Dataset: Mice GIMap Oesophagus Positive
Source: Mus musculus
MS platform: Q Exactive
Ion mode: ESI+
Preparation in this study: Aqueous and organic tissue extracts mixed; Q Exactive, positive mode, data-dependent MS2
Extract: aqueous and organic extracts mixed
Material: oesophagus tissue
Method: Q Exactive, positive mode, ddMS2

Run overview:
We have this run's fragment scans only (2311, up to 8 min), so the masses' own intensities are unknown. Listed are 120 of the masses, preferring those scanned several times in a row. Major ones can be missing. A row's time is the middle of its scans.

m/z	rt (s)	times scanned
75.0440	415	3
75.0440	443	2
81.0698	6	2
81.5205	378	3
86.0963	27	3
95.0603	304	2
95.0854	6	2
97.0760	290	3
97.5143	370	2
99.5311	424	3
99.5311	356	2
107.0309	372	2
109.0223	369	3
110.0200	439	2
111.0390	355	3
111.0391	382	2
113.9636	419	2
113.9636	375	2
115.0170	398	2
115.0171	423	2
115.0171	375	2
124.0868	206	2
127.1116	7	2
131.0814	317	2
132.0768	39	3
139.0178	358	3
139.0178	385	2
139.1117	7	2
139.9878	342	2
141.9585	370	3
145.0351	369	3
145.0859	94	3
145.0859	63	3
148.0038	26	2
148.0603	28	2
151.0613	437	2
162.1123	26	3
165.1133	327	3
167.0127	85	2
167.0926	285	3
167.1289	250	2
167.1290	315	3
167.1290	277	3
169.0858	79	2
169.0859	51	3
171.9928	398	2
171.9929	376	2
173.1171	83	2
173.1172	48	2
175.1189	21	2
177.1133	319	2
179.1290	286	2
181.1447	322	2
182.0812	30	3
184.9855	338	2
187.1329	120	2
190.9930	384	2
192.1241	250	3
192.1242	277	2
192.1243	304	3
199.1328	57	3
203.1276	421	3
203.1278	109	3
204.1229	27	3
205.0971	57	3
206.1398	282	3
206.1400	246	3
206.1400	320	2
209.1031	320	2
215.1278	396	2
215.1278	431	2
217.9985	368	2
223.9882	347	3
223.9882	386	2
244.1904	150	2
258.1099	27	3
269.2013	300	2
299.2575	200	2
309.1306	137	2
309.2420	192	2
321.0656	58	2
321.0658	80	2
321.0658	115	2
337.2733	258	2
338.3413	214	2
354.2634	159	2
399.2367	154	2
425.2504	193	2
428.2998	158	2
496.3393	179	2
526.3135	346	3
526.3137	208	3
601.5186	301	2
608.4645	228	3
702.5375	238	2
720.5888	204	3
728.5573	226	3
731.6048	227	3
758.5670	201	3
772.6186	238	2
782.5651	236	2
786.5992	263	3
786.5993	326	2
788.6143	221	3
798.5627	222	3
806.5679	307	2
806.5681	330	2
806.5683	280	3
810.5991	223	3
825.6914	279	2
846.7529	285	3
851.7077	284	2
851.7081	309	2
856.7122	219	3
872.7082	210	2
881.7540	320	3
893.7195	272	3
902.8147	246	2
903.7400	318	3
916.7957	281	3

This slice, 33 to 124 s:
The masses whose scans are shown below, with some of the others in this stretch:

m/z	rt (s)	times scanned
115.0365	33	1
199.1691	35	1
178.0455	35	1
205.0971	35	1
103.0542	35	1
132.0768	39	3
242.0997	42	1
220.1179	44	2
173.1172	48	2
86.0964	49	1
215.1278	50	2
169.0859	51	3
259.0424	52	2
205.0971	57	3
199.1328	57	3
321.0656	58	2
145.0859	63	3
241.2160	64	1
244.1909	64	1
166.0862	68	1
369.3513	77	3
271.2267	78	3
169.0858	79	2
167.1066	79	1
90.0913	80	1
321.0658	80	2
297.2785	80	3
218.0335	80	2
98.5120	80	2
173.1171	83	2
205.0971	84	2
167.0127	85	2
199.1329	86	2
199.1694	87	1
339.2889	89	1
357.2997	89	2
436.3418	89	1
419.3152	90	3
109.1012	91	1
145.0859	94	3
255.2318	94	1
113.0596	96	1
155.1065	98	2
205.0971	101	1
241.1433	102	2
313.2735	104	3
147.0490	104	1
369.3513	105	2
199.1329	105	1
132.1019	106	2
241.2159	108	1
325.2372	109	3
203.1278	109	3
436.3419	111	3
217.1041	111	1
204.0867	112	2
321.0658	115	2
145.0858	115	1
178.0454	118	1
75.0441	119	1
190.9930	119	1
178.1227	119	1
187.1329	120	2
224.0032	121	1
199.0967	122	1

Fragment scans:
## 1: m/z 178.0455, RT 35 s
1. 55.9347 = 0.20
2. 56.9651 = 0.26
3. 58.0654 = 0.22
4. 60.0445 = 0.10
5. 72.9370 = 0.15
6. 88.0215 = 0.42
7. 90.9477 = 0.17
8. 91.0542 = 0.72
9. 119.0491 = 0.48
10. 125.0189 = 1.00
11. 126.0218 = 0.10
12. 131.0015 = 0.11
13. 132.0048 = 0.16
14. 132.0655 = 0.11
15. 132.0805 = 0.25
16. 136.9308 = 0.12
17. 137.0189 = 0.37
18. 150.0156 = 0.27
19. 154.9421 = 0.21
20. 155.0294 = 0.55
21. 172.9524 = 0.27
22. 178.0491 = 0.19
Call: Neutral losses: C2H6O to 132.0048.

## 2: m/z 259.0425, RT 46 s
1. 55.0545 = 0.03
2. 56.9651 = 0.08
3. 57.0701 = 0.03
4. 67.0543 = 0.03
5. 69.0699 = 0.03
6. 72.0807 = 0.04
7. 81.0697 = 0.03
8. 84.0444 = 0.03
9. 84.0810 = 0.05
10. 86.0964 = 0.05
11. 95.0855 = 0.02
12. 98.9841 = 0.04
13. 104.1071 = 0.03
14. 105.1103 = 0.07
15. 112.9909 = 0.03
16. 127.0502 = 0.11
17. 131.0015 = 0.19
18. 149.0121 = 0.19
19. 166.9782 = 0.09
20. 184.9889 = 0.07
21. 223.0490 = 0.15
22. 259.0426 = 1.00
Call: Small ions: 127.0502 C5H7N2O2+, 84.0444 C4H6NO+, 57.0701 C4H9+, 55.0545 C4H7+. Possible markers: 84.0444 (glutamate or glutamine fragment).

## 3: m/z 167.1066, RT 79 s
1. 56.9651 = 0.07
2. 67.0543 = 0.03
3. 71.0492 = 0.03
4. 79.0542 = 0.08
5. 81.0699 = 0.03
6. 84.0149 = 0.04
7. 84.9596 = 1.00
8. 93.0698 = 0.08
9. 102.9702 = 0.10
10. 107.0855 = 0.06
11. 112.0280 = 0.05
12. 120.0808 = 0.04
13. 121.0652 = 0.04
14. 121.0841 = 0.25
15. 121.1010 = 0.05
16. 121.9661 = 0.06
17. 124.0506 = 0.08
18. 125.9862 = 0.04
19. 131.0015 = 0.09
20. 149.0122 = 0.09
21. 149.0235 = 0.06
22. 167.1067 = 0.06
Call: Ion formula probably C10H15O2+. Some main peaks are unassigned, so the spectrum may be mixed.

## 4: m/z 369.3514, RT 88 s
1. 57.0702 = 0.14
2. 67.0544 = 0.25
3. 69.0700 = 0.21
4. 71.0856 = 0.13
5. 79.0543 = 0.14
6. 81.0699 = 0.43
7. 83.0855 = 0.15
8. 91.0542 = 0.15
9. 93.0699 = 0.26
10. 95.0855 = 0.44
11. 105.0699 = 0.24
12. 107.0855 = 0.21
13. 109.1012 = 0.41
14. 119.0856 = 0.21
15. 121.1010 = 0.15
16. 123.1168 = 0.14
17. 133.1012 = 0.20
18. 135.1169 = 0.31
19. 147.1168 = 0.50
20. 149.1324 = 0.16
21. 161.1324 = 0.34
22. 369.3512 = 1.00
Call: The ion is best explained as C27H45+.
Peak formulas, by exact mass: 369.3512 = precursor | 161.1324 = C12H17+ | 149.1324 = C11H17+ | 147.1168 = C11H15+ | 135.1169 = C10H15+ | 133.1012 = C10H13+ | 123.1168 = C9H15+ | 121.1010 = C9H13+ | 119.0856 = C9H11+ | 109.1012 = C8H13+ | 107.0855 = C8H11+ | 105.0699 = C8H9+ | 95.0855 = C7H11+ | 93.0699 = C7H9+ | 91.0542 = C7H7+ | 83.0855 = C6H11+ | 81.0699 = C6H9+ | 79.0543 = C6H7+ | 71.0856 = C5H11+ | 69.0700 = C5H9+ | 67.0544 = C5H7+ | 57.0702 = C4H9+

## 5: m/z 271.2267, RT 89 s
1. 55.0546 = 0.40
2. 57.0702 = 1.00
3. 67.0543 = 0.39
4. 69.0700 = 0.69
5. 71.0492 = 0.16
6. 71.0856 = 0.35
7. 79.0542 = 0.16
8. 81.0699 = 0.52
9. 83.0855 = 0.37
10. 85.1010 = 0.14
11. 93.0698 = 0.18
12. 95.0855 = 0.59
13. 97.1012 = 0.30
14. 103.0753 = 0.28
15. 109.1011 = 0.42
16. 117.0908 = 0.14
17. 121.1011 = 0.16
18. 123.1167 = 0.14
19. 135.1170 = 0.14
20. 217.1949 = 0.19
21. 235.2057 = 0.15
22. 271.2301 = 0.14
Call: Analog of FA 14:1; mass difference +44.0262, +C2H4O. (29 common, 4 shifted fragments) Ion C16H31O3+, neutral C16H30O3. Treat the relationship as a lead only.
Peak formulas, by exact mass: 235.2057 = C16H27O+ loss of 2 H2O | 135.1170 = C10H15+ | 123.1167 = C9H15+ loss of C7H16O3 | 121.1011 = C9H13+ | 117.0908 = C6H13O2+ loss of C10H18O | 109.1011 = C8H13+ loss of C8H18O3 | 103.0753 = C5H11O2+ loss of C11H20O | 97.1012 = C7H13+ loss of C9H18O3 | 95.0855 = C7H11+ loss of C9H20O3 | 93.0698 = C7H9+ | 85.1010 = C6H13+ loss of C10H18O3 | 83.0855 = C6H11+ loss of C10H20O3 | 81.0699 = C6H9+ loss of C10H22O3 | 79.0542 = C6H7+ | 71.0856 = C5H11+ | 71.0492 = C4H7O+ | 69.0700 = C5H9+ | 67.0543 = C5H7+ | 57.0702 = C4H9+ | 55.0546 = C4H7+

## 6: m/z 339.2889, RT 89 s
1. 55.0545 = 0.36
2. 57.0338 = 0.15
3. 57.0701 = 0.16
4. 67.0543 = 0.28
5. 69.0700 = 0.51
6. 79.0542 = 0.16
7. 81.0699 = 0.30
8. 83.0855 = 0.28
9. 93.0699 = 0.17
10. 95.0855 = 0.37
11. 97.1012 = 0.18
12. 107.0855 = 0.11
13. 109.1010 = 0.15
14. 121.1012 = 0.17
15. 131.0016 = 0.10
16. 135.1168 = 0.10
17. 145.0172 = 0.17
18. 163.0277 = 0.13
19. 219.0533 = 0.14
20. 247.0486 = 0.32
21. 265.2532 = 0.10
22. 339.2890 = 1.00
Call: Ion formula C21H39O3+; adduct and structure open. (p = 1.00). Likely class: Glycerolipids.
Peak formulas, by exact mass: 339.2890 = precursor | 265.2532 = C18H33O+ loss of C3H6O2 | 135.1168 = C10H15+ | 121.1012 = C9H13+ | 109.1010 = C8H13+ | 107.0855 = C8H11+ | 97.1012 = C7H13+ | 95.0855 = C7H11+ | 93.0699 = C7H9+ | 83.0855 = C6H11+ | 81.0699 = C6H9+ | 79.0542 = C6H7+ | 69.0700 = C5H9+ | 67.0543 = C5H7+ | 57.0701 = C4H9+ | 57.0338 = C3H5O+ | 55.0545 = C4H7+

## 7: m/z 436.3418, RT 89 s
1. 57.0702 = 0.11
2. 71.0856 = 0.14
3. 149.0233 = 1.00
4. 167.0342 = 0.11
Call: Likely formula C26H42O4 ([M+NH4]+, ion C26H46NO4+). (p = 0.98). Likely class: Benzene and substituted derivatives.
Peak formulas, by exact mass: 167.0342 = C8H7O4+ | 149.0233 = C8H5O3+ | 71.0856 = C5H11+ | 57.0702 = C4H9+

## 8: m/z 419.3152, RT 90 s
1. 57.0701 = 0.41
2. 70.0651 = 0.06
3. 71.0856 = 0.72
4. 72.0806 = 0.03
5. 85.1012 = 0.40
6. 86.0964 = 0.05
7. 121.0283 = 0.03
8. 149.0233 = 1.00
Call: Precursor ion composition C26H43O4+; no structure assigned.
Peak formulas, by exact mass: 149.0233 = C8H5O3+ | 85.1012 = C6H13+ | 71.0856 = C5H11+ | 57.0701 = C4H9+

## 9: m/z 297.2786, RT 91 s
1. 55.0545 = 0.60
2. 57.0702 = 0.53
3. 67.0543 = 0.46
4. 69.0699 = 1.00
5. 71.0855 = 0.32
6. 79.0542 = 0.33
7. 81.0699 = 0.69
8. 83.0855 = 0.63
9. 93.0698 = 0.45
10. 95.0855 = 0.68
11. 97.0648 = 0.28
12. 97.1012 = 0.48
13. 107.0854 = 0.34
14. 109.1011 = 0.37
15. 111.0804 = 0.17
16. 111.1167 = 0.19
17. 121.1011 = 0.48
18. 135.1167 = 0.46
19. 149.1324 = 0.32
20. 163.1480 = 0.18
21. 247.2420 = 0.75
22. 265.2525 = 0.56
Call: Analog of Methyl 12-hydroxyoctadecanoate (CCCCCCC(O)CCCCCCCCCCC(=O)OC); mass difference -18.0106, -H2O. 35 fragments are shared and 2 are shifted. That gives C19H37O2+. Reads as water lost: an anhydro form, or an in-source dehydration ion of the same compound.
Peak formulas, by exact mass: 265.2525 = C18H33O+ loss of CH4O | 247.2420 = C18H31+ | 163.1480 = C12H19+ | 149.1324 = C11H17+ | 135.1167 = C10H15+ | 121.1011 = C9H13+ | 111.1167 = C8H15+ loss of C11H22O2 | 111.0804 = C7H11O+ loss of C12H26O | 109.1011 = C8H13+ loss of C11H24O2 | 107.0854 = C8H11+ | 97.1012 = C7H13+ | 97.0648 = C6H9O+ | 95.0855 = C7H11+ | 93.0698 = C7H9+ | 83.0855 = C6H11+ | 81.0699 = C6H9+ | 79.0542 = C6H7+ | 71.0855 = C5H11+ | 69.0699 = C5H9+ | 67.0543 = C5H7+ | 57.0702 = C4H9+ | 55.0545 = C4H7+

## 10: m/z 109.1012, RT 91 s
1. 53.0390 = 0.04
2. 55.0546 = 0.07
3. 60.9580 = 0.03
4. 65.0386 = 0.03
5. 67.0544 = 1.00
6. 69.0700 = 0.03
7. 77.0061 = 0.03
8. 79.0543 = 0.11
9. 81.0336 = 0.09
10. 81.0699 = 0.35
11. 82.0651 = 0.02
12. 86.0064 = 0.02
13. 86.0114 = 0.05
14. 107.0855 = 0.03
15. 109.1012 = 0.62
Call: Ion formula C8H13+; adduct and structure open. (p = 1.00).
Peak formulas, by exact mass: 109.1012 = precursor | 81.0699 = C6H9+ loss of C2H4 | 79.0543 = C6H7+ loss of C2H6 | 67.0544 = C5H7+ loss of C3H6 | 55.0546 = C4H7+ loss of C4H6 | 53.0390 = C4H5+ loss of C4H8

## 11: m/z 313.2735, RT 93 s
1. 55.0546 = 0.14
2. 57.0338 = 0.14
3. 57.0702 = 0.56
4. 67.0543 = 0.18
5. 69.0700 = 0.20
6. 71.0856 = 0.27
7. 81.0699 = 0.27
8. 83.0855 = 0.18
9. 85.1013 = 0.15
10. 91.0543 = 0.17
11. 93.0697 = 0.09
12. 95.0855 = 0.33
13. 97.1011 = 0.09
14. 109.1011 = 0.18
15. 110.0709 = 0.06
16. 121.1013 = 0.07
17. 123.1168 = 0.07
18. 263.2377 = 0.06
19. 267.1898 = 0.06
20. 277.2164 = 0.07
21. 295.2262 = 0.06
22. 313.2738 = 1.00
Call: Ion formula C19H37O3+; adduct and structure open. (p = 1.00). Likely class: Glycerolipids.
Peak formulas, by exact mass: 313.2738 = precursor | 263.2377 = C18H31O+ | 123.1168 = C9H15+ loss of C10H22O3 | 121.1013 = C9H13+ | 109.1011 = C8H13+ | 97.1011 = C7H13+ | 95.0855 = C7H11+ | 93.0697 = C7H9+ | 91.0543 = C7H7+ | 85.1013 = C6H13+ | 83.0855 = C6H11+ | 81.0699 = C6H9+ | 71.0856 = C5H11+ | 69.0700 = C5H9+ | 67.0543 = C5H7+ | 57.0702 = C4H9+ | 57.0338 = C3H5O+ | 55.0546 = C4H7+

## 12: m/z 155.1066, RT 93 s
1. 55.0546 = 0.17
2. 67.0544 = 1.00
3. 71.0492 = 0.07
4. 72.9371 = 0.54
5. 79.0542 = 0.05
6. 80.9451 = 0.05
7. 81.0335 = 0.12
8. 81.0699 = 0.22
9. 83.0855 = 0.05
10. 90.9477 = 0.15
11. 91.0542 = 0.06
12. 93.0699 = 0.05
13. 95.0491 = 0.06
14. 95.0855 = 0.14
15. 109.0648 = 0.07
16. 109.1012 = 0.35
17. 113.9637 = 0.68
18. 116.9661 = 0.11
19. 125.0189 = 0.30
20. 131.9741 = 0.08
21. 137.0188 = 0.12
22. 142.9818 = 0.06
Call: Likely formula C9H14O2 ([M+H]+, ion C9H15O2+). (p = 0.92).
Peak formulas, by exact mass: 109.1012 = C8H13+ loss of CH2O2 | 109.0648 = C7H9O+ loss of C2H6O | 95.0855 = C7H11+ loss of C2H4O2 | 95.0491 = C6H7O+ loss of C3H8O | 93.0699 = C7H9+ loss of C2H6O2 | 91.0542 = C7H7+ | 83.0855 = C6H11+ loss of C3H4O2 | 81.0699 = C6H9+ loss of C3H6O2 | 81.0335 = C5H5O+ loss of C4H10O | 79.0542 = C6H7+ loss of C3H8O2 | 71.0492 = C4H7O+ loss of C5H8O | 67.0544 = C5H7+ loss of C4H8O2 | 55.0546 = C4H7+ loss of C5H8O2
Candidates for C9H14O2 [M+H]+, with the chance of each: 0.12 2-nonen-4-olide, CCCCCC1C=CC(=O)O1 | 0.88 not listed

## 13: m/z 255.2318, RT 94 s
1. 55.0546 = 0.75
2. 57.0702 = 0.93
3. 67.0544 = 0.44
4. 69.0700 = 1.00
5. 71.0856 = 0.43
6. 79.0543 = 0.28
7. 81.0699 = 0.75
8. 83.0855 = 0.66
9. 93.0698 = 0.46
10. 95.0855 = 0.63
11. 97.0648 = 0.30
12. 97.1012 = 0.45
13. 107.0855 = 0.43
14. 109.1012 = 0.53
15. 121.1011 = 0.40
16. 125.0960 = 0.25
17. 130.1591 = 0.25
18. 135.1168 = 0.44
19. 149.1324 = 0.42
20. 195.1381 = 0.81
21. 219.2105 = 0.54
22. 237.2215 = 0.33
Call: Ion formula C16H31O2+; adduct and structure open. (p = 1.00). Likely class: Fatty Acyls.
Peak formulas, by exact mass: 237.2215 = C16H29O+ loss of H2O | 219.2105 = C16H27+ loss of 2 H2O | 135.1168 = C10H15+ | 125.0960 = C8H13O+ loss of C8H18O | 121.1011 = C9H13+ | 109.1012 = C8H13+ loss of C8H18O2 | 107.0855 = C8H11+ | 97.1012 = C7H13+ loss of C9H18O2 | 97.0648 = C6H9O+ loss of C10H22O | 95.0855 = C7H11+ loss of C9H20O2 | 93.0698 = C7H9+ | 83.0855 = C6H11+ loss of C10H20O2 | 81.0699 = C6H9+ loss of C10H22O2 | 79.0543 = C6H7+ | 71.0856 = C5H11+ loss of C11H20O2 | 69.0700 = C5H9+ loss of C11H22O2 | 67.0544 = C5H7+ loss of C11H24O2 | 57.0702 = C4H9+ loss of C12H22O2 | 55.0546 = C4H7+

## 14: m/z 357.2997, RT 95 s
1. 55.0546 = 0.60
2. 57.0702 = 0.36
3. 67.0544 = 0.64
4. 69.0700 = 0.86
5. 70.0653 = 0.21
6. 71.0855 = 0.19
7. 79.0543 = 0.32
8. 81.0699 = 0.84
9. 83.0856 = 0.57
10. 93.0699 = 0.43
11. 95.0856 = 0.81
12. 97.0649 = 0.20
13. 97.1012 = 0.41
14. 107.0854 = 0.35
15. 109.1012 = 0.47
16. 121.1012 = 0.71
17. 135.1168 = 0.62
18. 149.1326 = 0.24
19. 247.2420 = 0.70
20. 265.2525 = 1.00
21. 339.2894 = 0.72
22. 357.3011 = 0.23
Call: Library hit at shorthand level: MG 18:1 | C21H40O4 | [M+H]+. The chain is known only by its carbons and double bonds.
Peak formulas, by exact mass: 357.3011 = precursor | 339.2894 = C21H39O3+ loss of H2O | 265.2525 = C18H33O+ loss of C3H8O3 | 247.2420 = C18H31+ | 149.1326 = C11H17+ | 135.1168 = C10H15+ | 121.1012 = C9H13+ | 109.1012 = C8H13+ | 107.0854 = C8H11+ | 97.1012 = C7H13+ | 97.0649 = C6H9O+ | 95.0856 = C7H11+ | 93.0699 = C7H9+ | 83.0856 = C6H11+ | 81.0699 = C6H9+ | 79.0543 = C6H7+ | 71.0855 = C5H11+ | 69.0700 = C5H9+ | 67.0544 = C5H7+ | 57.0702 = C4H9+ | 55.0546 = C4H7+

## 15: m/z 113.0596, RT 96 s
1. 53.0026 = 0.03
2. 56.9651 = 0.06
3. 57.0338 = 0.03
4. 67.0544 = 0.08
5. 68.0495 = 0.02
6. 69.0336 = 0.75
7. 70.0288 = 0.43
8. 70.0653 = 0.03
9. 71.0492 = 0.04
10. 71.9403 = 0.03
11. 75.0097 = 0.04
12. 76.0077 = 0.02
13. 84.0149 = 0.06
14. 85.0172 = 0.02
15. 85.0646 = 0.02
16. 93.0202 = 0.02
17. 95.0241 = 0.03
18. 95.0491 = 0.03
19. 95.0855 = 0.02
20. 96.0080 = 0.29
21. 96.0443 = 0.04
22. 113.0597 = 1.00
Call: Ion formula C6H9O2+; adduct and structure open. (p = 0.97).
Peak formulas, by exact mass: 113.0597 = precursor | 95.0491 = C6H7O+ loss of H2O | 71.0492 = C4H7O+ loss of C2H2O | 69.0336 = C4H5O+ loss of C2H4O | 67.0544 = C5H7+ loss of CH2O2 | 57.0338 = C3H5O+ loss of C3H4O

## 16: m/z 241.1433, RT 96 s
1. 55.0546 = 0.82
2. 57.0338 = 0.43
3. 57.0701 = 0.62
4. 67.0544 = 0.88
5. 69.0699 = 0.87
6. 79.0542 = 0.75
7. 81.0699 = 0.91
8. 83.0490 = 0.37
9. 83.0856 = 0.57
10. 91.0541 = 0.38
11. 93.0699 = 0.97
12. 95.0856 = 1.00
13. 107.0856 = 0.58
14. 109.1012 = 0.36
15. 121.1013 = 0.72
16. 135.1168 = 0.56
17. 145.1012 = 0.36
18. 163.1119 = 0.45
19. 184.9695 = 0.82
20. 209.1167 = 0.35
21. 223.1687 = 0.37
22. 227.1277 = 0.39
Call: Ion C13H21O4+; neutral C13H20O4, RDBE 4; structure open.
Peak formulas, by exact mass: 227.1277 = C12H19O4+ loss of CH2 | 209.1167 = C12H17O3+ loss of CH4O | 163.1119 = C11H15O+ loss of C2H6O3 | 145.1012 = C11H13+ | 135.1168 = C10H15+ loss of C3H6O4 | 121.1013 = C9H13+ loss of C4H8O4 | 109.1012 = C8H13+ loss of C5H8O4 | 107.0856 = C8H11+ loss of C5H10O4 | 95.0856 = C7H11+ loss of C6H10O4 | 93.0699 = C7H9+ loss of C6H12O4 | 91.0541 = C7H7+ loss of C6H14O4 | 83.0856 = C6H11+ loss of C7H10O4 | 83.0490 = C5H7O+ loss of C8H14O3 | 81.0699 = C6H9+ loss of C7H12O4 | 79.0542 = C6H7+ loss of C7H14O4 | 69.0699 = C5H9+ loss of C8H12O4 | 67.0544 = C5H7+ loss of C8H14O4 | 57.0701 = C4H9+ loss of C9H12O4 | 57.0338 = C3H5O+ loss of C10H16O3 | 55.0546 = C4H7+ loss of C9H14O4

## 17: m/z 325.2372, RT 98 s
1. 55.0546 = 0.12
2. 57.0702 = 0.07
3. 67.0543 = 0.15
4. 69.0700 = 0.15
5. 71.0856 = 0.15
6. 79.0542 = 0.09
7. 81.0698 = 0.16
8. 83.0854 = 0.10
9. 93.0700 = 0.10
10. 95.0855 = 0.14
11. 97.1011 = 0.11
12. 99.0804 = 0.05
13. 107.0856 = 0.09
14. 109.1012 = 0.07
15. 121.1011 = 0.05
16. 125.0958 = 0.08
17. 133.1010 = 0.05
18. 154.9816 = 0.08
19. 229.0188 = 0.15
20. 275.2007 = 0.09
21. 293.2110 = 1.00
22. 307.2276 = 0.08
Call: Ion formula C19H33O4+; adduct and structure open. (p = 1.00).
Peak formulas, by exact mass: 307.2276 = C19H31O3+ loss of H2O | 293.2110 = C18H29O3+ loss of CH4O | 275.2007 = C18H27O2+ | 133.1010 = C10H13+ loss of C9H20O4 | 125.0958 = C8H13O+ | 121.1011 = C9H13+ | 109.1012 = C8H13+ | 107.0856 = C8H11+ | 99.0804 = C6H11O+ | 97.1011 = C7H13+ | 95.0855 = C7H11+ | 93.0700 = C7H9+ | 83.0854 = C6H11+ | 81.0698 = C6H9+ | 79.0542 = C6H7+ | 71.0856 = C5H11+ | 69.0700 = C5H9+ | 67.0543 = C5H7+ | 57.0702 = C4H9+ | 55.0546 = C4H7+

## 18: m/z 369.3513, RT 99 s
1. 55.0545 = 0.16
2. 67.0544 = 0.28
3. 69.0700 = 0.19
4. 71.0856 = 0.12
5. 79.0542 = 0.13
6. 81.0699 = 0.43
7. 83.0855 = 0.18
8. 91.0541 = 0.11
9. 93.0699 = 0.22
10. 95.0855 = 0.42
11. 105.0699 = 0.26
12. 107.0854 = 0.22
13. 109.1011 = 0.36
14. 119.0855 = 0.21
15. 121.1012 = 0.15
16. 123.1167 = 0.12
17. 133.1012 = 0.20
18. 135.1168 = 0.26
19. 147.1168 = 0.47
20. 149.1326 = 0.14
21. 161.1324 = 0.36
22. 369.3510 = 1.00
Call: The ion is best explained as C27H45+.
Peak formulas, by exact mass: 369.3510 = precursor | 161.1324 = C12H17+ | 149.1326 = C11H17+ | 147.1168 = C11H15+ | 135.1168 = C10H15+ | 133.1012 = C10H13+ | 123.1167 = C9H15+ | 121.1012 = C9H13+ | 119.0855 = C9H11+ | 109.1011 = C8H13+ | 107.0854 = C8H11+ | 105.0699 = C8H9+ | 95.0855 = C7H11+ | 93.0699 = C7H9+ | 91.0541 = C7H7+ | 83.0855 = C6H11+ | 81.0699 = C6H9+ | 79.0542 = C6H7+ | 71.0856 = C5H11+ | 69.0700 = C5H9+ | 67.0544 = C5H7+ | 55.0545 = C4H7+

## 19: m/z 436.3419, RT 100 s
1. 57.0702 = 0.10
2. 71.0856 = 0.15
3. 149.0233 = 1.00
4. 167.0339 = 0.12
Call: Likely formula C26H42O4 ([M+NH4]+, ion C26H46NO4+). (p = 0.98). Likely class: Benzene and substituted derivatives.
Peak formulas, by exact mass: 167.0339 = C8H7O4+ | 149.0233 = C8H5O3+ | 71.0856 = C5H11+ | 57.0702 = C4H9+

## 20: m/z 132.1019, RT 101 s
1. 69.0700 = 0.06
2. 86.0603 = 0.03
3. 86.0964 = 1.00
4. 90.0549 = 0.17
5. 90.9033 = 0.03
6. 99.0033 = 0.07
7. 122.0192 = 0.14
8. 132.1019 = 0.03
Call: Likely formula C6H13NO2 ([M+H]+, ion C6H14NO2+). (p = 0.99). Likely class: Carboxylic acids and derivatives.
Peak formulas, by exact mass: 132.1019 = precursor | 90.0549 = C3H8NO2+ loss of C3H6 | 86.0964 = C5H12N+ loss of CH2O2 | 69.0700 = C5H9+ loss of CH5NO2
Candidates for C6H13NO2 [M+H]+, with the chance of each: 0.21 Leucine, CC(C)CC(N)C(=O)O | 0.13 Isoleucine, CCC(C)C(N)C(=O)O | 0.03 Norleucine, CCCCC(N)C(=O)O | 0.63 not listed

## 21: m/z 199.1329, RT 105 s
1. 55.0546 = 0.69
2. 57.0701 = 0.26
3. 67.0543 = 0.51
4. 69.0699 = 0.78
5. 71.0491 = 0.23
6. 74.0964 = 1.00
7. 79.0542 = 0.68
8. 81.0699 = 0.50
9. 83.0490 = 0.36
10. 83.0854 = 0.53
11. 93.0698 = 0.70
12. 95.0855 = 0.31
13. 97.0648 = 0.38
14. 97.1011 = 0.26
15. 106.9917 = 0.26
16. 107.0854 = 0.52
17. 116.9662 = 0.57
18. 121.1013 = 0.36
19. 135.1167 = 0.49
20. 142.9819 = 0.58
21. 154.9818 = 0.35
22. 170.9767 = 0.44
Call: Ion formula C11H19O3+; adduct and structure open. (p = 0.99).
Peak formulas, by exact mass: 135.1167 = C10H15+ loss of CH2O2 + H2O | 121.1013 = C9H13+ loss of C2H6O3 | 107.0854 = C8H11+ loss of C3H8O3 | 97.1011 = C7H13+ loss of C4H6O3 | 97.0648 = C6H9O+ loss of C5H10O2 | 95.0855 = C7H11+ loss of C4H8O3 | 93.0698 = C7H9+ loss of C4H10O3 | 83.0854 = C6H11+ loss of C5H8O3 | 83.0490 = C5H7O+ loss of C6H12O2 | 81.0699 = C6H9+ loss of C5H10O3 | 79.0542 = C6H7+ loss of C5H12O3 | 71.0491 = C4H7O+ loss of C7H12O2 | 69.0699 = C5H9+ loss of C6H10O3 | 67.0543 = C5H7+ loss of C6H12O3 | 57.0701 = C4H9+ loss of C7H10O3 | 55.0546 = C4H7+ loss of C7H12O3

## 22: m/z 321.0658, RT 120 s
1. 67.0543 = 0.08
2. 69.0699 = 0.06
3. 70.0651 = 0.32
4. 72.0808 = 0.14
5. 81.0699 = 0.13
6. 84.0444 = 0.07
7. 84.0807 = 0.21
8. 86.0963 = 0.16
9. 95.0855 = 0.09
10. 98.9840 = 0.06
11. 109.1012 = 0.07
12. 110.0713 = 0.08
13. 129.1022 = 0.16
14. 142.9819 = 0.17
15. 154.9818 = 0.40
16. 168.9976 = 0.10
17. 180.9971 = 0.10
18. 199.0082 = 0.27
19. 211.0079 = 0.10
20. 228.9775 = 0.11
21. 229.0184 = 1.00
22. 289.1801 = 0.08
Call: Small ions: 110.0713 C5H8N3+, 109.1012 C8H13+, 95.0855 C7H11+, 86.0963 C5H12N+, 84.0807 C5H10N+, 84.0444 C4H6NO+, 81.0699 C6H9+, 72.0808 C4H10N+, 70.0651 C4H8N+, 69.0699 C5H9+, 67.0543 C5H7+. Possible markers: 86.0963 (leucine or isoleucine immonium), 84.0807 (lysine or pipecolate immonium), 70.0651 (proline immonium).

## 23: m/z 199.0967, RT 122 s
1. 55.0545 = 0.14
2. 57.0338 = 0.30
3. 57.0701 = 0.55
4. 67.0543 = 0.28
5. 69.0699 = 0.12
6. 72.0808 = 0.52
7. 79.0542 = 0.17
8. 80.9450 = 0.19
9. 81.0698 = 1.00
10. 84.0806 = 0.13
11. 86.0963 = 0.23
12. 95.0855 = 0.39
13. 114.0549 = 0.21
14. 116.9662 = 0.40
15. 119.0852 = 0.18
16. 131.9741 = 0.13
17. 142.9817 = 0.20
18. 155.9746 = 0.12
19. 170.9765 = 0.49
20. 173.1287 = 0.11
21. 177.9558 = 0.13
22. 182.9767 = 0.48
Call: Neutral losses: C5H8O4 to 67.0543. Small ions: 119.0852 C9H11+, 95.0855 C7H11+, 81.0698 C6H9+, 79.0542 C6H7+, 69.0699 C5H9+, 67.0543 C5H7+, 57.0701 C4H9+, 57.0338 C3H5O+, 55.0545 C4H7+.

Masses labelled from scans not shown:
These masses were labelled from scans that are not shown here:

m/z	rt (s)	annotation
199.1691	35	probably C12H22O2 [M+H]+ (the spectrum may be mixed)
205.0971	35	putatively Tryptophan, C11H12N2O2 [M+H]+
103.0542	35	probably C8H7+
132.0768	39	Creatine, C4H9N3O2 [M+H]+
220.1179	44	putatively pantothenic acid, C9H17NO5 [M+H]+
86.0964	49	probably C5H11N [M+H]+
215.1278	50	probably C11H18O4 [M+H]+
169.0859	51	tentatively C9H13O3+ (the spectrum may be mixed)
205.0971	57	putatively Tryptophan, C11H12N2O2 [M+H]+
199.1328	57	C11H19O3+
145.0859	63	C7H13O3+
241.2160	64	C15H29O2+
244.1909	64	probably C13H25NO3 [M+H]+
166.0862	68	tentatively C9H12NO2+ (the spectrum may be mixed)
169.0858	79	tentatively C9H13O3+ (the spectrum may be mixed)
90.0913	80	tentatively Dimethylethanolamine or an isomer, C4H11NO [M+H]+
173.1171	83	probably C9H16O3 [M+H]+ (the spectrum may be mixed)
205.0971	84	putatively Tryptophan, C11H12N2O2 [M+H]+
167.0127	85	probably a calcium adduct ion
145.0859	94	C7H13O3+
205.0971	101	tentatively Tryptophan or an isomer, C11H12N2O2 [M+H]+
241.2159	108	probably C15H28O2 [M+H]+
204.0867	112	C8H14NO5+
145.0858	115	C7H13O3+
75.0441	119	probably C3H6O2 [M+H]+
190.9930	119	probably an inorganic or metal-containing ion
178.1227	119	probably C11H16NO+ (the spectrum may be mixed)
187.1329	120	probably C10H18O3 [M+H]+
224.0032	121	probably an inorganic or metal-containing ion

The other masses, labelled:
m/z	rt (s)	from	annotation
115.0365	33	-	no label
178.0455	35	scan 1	no label
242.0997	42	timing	probably [M+Na]+ of the molecule that gives 220.1179 (putatively pantothenic acid)
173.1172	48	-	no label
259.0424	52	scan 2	no label
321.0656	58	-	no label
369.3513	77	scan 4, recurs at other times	C27H45+ (perhaps background, or a peak's tail)
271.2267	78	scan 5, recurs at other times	C16H31O3+ (perhaps background, or a peak's tail)
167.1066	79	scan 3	tentatively C10H15O2+ (the spectrum may be mixed)
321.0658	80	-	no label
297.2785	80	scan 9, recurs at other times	C19H37O2+ (perhaps background, or a peak's tail)
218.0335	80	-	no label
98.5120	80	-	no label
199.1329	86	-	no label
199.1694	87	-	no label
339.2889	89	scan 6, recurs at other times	C21H39O3+ (perhaps background, or a peak's tail)
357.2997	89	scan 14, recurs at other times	putatively MG 18:1, C21H40O4 [M+H]+ (perhaps background, or a peak's tail)
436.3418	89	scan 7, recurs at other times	probably C26H42O4 [M+NH4]+ (perhaps background, or a peak's tail)
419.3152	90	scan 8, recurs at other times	C26H43O4+ (perhaps background, or a peak's tail)
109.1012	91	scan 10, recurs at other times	C8H13+ (perhaps background, or a peak's tail)
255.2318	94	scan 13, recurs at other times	C16H31O2+ (perhaps background, or a peak's tail)
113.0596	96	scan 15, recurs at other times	C6H9O2+ (perhaps background, or a peak's tail)
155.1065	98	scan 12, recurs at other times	probably C9H14O2 [M+H]+ (perhaps background, or a peak's tail)
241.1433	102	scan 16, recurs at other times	C13H21O4+ (perhaps background, or a peak's tail)
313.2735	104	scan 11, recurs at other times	C19H37O3+ (perhaps background, or a peak's tail)
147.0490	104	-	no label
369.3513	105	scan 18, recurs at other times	C27H45+ (perhaps background, or a peak's tail)
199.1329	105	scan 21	C11H19O3+
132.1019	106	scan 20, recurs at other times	probably C6H13NO2 [M+H]+ (perhaps background, or a peak's tail)
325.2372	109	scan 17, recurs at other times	C19H33O4+ (perhaps background, or a peak's tail)
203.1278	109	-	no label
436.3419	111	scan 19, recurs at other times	probably C26H42O4 [M+NH4]+ (perhaps background, or a peak's tail)
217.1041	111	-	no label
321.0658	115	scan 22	no label
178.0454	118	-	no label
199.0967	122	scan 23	no label

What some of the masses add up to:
- At 44 s, 2 masses probably come from one molecule, putatively pantothenic acid (C9H17NO5): 220.1179 [M+H]+ and 242.0997 [M+Na]+.